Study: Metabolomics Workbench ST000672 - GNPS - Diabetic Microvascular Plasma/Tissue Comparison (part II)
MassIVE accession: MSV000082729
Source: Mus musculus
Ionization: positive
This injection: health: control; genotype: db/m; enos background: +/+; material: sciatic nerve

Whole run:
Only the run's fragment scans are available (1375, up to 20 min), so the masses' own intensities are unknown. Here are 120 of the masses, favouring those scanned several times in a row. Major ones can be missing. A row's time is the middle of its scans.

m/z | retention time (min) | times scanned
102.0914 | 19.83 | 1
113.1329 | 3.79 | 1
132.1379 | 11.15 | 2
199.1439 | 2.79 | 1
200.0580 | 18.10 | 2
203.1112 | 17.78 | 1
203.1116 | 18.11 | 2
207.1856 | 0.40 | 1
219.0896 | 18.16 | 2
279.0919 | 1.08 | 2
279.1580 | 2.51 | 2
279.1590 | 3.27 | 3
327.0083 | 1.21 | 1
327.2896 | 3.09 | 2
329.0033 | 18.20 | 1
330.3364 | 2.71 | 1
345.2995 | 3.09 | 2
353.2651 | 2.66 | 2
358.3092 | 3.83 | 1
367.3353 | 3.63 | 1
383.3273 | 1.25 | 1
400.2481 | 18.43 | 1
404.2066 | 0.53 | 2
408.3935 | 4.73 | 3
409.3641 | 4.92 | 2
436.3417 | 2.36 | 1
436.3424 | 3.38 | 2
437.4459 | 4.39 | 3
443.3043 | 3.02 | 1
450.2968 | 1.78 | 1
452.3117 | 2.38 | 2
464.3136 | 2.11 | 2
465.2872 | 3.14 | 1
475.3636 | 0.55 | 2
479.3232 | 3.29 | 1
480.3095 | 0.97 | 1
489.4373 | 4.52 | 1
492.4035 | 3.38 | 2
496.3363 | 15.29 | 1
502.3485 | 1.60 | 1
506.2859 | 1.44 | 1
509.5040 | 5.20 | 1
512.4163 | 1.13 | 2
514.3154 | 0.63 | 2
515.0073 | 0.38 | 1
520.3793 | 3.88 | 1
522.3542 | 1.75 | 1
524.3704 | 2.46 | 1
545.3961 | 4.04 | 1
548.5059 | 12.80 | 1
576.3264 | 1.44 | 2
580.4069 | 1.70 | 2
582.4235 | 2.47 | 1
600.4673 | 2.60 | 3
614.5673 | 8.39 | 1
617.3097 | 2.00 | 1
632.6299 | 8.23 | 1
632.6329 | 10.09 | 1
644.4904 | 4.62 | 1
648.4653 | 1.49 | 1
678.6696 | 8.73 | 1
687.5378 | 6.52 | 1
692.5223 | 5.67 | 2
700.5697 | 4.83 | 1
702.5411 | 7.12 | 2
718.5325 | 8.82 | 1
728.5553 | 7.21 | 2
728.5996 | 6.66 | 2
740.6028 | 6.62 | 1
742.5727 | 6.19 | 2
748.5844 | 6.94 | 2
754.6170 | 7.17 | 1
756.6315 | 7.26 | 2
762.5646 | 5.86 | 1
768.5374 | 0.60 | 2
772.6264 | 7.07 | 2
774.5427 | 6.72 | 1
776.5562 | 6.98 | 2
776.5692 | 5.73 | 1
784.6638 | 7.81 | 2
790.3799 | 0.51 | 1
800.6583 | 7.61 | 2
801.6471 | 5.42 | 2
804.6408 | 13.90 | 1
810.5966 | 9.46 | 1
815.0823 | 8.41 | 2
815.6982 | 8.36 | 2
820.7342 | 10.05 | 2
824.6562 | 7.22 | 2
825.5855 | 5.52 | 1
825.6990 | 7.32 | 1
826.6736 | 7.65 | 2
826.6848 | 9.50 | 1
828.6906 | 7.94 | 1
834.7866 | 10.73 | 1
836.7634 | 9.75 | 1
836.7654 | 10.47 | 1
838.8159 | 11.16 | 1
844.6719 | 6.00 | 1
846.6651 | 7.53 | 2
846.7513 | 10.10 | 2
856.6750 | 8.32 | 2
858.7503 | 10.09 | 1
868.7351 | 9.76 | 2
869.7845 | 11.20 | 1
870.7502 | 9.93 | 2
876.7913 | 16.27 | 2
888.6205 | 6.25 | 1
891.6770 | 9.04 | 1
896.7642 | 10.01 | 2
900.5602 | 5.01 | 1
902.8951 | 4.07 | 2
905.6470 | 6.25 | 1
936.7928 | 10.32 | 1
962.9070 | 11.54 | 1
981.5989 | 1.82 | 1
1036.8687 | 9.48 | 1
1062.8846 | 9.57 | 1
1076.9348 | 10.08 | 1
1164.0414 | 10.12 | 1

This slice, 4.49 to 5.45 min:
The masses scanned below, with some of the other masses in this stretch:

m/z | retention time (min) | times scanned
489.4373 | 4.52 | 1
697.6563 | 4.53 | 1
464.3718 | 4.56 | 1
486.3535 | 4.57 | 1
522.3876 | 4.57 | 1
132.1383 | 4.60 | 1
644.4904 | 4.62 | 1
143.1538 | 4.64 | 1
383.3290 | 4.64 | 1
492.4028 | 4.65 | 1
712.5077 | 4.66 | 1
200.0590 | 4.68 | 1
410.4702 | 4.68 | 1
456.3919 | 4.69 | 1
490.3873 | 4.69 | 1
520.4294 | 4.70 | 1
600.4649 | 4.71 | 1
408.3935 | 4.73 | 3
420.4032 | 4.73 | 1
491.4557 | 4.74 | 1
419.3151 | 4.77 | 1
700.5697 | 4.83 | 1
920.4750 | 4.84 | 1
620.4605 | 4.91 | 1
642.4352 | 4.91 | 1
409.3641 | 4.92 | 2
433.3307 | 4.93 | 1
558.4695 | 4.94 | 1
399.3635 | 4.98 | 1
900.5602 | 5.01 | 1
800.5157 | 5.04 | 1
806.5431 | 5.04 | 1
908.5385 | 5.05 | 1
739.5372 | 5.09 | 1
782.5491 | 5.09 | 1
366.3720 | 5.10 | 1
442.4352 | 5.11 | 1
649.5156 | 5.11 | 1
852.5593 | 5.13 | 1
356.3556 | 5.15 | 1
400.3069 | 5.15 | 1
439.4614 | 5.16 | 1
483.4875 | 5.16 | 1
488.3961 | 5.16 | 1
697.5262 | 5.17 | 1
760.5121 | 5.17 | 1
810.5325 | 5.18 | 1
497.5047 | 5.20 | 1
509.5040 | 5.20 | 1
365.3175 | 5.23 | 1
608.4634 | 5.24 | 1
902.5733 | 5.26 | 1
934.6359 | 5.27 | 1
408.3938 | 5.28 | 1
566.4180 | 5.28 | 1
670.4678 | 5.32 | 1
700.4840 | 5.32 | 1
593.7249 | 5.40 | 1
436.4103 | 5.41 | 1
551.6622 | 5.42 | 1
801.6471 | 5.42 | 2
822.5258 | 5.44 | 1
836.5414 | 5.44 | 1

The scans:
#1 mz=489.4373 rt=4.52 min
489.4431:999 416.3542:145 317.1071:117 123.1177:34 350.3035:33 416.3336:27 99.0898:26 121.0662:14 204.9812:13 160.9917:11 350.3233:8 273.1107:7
Best ion formula, uncertain: C31H57N2O2+.
Peak formulas, by exact mass: m/z 123.1177 C9H15+ | m/z 350.3035 C22H40NO2+ | m/z 416.3542 C27H46NO2+ | m/z 489.4431 C31H57N2O2+ precursor

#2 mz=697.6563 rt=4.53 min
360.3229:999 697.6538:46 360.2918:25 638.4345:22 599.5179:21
Best ion formula, uncertain: C44H86N2NaO2+.
Peak formulas, by exact mass: m/z 360.3229 C22H43NNaO+ | m/z 697.6538 C44H86N2NaO2+ precursor

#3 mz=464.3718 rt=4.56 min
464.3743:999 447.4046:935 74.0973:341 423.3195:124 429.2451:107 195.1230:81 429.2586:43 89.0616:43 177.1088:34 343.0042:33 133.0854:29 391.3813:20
Best ion formula, uncertain: C28H50NO4+. A better scan would help confirm this.

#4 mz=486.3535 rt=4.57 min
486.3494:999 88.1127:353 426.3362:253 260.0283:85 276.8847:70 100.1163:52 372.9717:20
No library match. No confident formula. Precursor loses C2H4O2 to 426.3362. Small ions: 88.1127 C5H14N+.

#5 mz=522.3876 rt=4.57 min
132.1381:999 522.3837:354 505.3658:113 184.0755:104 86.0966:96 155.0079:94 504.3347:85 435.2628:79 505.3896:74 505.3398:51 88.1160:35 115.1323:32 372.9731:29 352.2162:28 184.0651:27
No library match. Candidate ion formulas, none certain: C29H52N3O5+ 0.09. Small ions: 132.1381 C7H18NO+, 86.0966 C5H12N+.

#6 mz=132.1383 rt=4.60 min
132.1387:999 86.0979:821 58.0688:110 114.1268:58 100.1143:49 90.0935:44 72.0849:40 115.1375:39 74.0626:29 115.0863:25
The ion is C7H18NO+. A better scan would help confirm this.

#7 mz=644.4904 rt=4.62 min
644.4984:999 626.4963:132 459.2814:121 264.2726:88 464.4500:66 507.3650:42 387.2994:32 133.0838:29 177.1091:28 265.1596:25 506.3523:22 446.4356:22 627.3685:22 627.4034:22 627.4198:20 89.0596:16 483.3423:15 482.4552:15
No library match. No confident formula. Small ions: 89.0596 C4H9O2+.

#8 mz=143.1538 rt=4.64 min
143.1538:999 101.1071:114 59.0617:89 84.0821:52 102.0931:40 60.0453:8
Likely formula C8H18N2 ([M+H]+, ion C8H19N2+).

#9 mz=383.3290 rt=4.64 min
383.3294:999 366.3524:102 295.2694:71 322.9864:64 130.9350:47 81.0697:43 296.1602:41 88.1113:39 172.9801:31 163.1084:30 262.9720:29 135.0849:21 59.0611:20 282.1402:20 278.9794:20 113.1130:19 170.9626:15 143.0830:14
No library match. No confident formula. Small ions: 88.1113 C5H14N+, 81.0697 C6H9+, 59.0611 C2H7N2+.

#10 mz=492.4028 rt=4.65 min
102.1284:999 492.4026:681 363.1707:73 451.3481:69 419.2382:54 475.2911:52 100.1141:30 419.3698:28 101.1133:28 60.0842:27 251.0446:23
Best ion formula, uncertain: C30H54NO4+. This spectrum alone may not be enough to confirm it.

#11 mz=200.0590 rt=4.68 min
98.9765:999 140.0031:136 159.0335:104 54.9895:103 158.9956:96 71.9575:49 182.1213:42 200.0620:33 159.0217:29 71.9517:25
Likely calcium adduct ion: CaC7H14NO3+.

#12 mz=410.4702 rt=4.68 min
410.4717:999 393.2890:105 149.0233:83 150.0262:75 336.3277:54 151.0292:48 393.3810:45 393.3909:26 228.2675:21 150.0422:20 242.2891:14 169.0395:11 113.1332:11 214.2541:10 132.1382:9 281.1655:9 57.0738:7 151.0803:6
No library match. No confident formula. Small ions: 132.1382 C7H18NO+, 113.1332 C8H17+.

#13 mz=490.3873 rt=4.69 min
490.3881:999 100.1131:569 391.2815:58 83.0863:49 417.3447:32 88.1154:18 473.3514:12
Likely formula C30H51NO4 ([M+H]+, ion C30H52NO4+).
Peak formulas, by exact mass: m/z 83.0863 C6H11+ | m/z 100.1131 C6H14N+ | m/z 391.2815 C24H39O4+ | m/z 490.3881 C30H52NO4+ precursor

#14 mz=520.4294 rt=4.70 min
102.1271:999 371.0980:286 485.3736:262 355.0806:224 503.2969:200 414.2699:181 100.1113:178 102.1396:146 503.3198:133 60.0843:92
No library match. No confident formula. Small ions: 102.1271 C6H16N+, 100.1113 C6H14N+.

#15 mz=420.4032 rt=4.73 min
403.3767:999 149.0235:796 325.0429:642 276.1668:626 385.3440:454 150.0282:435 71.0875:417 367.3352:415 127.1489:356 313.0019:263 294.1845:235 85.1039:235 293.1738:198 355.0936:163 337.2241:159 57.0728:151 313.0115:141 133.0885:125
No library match. No confident formula. Precursor loses NH3 to 403.3767. Small ions: 127.1489 C9H19+.

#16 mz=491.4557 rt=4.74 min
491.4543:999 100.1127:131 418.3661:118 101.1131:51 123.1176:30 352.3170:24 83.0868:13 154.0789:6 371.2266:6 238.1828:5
Tentatively CCCCCCCCCCCCCCCCCCC1CC(=O)N(C2CC(C)(C)NC(C)(C)C2)C1=O or a related isomer (C31H58N2O2, [M+H]+).
Peak formulas, by exact mass: m/z 100.1127 C6H14N+ | m/z 123.1176 C9H15+ | m/z 418.3661 C27H48NO2+ | m/z 491.4543 C31H59N2O2+ precursor

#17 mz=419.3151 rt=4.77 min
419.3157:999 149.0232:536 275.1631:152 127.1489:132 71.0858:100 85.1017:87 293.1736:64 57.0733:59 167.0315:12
[M+H]+ of C26H42O4; probably Diisononyl phthalate, CC(C)CCCCCCOC(=O)c1ccccc1C(=O)OCCCCCCC(C)C or a near isomer.
Peak formulas, by exact mass: m/z 71.0858 C5H11+ | m/z 85.1017 C6H13+ | m/z 127.1489 C9H19+ | m/z 149.0232 C8H5O3+ | m/z 275.1631 C17H23O3+ | m/z 293.1736 C17H25O4+ | m/z 419.3157 C26H43O4+ precursor

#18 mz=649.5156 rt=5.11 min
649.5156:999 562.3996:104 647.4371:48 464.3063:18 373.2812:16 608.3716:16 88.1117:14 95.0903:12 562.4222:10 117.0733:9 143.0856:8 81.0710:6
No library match. No confident formula. Small ions: 143.0856 C11H11+, 88.1117 C5H14N+, 81.0710 C6H9+.

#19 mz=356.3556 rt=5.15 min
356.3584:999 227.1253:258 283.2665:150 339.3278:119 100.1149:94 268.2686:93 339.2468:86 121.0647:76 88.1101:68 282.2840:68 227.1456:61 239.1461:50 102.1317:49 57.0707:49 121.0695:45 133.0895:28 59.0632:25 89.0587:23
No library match. No confident formula. Small ions: 89.0587 C4H9O2+, 57.0707 C4H9+.

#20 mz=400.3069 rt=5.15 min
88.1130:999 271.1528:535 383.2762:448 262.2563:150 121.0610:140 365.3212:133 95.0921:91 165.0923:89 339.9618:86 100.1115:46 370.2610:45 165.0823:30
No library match. Candidate ion formulas, none certain: C22H42NO5+ 0.14. Small ions: 88.1130 C5H14N+.

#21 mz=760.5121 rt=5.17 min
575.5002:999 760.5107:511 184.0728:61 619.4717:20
The ion is C40H75NO10P+.
Peak formulas, by exact mass: m/z 184.0728 C5H15NO4P+ | m/z 575.5002 C37H67O4+ | m/z 760.5107 C40H75NO10P+ precursor

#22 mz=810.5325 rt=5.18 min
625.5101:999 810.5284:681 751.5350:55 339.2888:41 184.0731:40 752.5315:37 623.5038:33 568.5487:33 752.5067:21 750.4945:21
The ion is C44H77NO10P+. Class: Glycerophospholipids.
Peak formulas, by exact mass: m/z 339.2888 C21H39O3+ | m/z 810.5284 C44H77NO10P+ precursor

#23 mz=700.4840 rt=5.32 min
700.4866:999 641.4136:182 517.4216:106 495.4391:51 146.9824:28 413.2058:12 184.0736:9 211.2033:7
PC 28:0, C36H72NO8P, [M+Na]+ (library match).
Peak formulas, by exact mass: m/z 146.9824 C2H5NaO4P+ | m/z 413.2058 C19H35NaO6P+ | m/z 641.4136 C33H63NaO8P+ | m/z 700.4866 C36H72NNaO8P+ precursor

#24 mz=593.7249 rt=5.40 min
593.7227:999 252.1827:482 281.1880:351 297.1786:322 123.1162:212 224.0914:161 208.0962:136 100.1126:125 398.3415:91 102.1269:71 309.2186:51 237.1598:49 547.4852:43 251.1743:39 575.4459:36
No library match. No confident formula. Small ions: 102.1269 C6H16N+, 100.1126 C6H14N+.

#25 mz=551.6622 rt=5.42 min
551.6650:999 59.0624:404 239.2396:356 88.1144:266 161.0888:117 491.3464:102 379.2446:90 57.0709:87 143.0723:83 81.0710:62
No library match. No confident formula. Small ions: 81.0710 C6H9+, 57.0709 C4H9+.

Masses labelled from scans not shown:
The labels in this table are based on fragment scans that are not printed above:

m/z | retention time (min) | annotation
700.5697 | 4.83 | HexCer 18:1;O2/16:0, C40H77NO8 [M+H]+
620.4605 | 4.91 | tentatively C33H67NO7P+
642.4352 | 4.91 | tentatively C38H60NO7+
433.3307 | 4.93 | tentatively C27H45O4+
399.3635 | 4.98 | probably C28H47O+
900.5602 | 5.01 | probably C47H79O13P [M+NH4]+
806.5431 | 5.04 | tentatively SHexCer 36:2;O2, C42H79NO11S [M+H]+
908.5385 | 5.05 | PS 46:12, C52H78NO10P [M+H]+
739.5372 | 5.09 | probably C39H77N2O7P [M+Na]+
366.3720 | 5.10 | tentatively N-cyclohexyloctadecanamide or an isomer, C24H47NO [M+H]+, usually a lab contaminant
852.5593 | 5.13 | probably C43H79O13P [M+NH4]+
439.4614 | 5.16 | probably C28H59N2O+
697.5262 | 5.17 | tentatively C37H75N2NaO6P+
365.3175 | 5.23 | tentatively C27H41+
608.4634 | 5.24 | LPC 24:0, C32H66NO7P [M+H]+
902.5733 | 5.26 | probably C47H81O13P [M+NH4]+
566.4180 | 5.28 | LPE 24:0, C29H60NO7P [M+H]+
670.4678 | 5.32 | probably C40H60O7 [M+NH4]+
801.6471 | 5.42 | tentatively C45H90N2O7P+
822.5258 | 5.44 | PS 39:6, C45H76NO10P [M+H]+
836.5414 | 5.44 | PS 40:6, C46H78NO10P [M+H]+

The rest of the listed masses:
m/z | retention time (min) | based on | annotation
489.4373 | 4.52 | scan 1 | tentatively C31H57N2O2+
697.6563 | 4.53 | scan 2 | tentatively C44H86N2NaO2+
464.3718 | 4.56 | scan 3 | tentatively C28H50NO4+
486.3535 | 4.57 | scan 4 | no label
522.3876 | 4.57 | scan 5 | no label
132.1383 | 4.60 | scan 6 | probably C7H18NO+
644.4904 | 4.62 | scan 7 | no label
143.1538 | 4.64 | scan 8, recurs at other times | probably C8H18N2 [M+H]+ (perhaps background, or a peak's tail)
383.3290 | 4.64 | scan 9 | no label
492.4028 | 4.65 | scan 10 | tentatively C30H54NO4+
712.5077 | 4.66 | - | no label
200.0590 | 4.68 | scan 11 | probably a calcium adduct ion
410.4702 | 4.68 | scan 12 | no label
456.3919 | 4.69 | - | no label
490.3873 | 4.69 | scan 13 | probably C30H51NO4 [M+H]+
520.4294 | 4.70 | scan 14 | no label
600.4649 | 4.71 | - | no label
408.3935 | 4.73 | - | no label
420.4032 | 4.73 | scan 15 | no label
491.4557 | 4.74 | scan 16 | tentatively CCCCCCCCCCCCCCCCCCC1CC(=O)N(C2CC(C)(C)NC(C)(C)C2)C1=O or an isomer, C31H58N2O2 [M+H]+, usually a lab contaminant
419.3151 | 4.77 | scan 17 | likely Diisononyl phthalate or an isomer, C26H42O4 [M+H]+, usually a lab contaminant
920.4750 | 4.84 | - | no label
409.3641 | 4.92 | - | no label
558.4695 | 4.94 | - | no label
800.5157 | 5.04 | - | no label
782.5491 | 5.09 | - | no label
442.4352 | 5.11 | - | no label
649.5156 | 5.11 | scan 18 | no label
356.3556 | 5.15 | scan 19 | no label
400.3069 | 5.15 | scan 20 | no label
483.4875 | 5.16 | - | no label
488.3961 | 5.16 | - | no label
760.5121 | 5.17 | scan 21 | C40H75NO10P+
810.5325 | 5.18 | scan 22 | C44H77NO10P+
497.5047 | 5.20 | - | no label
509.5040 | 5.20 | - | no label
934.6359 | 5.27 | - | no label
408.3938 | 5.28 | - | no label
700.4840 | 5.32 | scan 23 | putatively PC 28:0, C36H72NO8P [M+Na]+
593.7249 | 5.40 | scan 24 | no label
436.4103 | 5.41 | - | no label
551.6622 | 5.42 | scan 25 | no label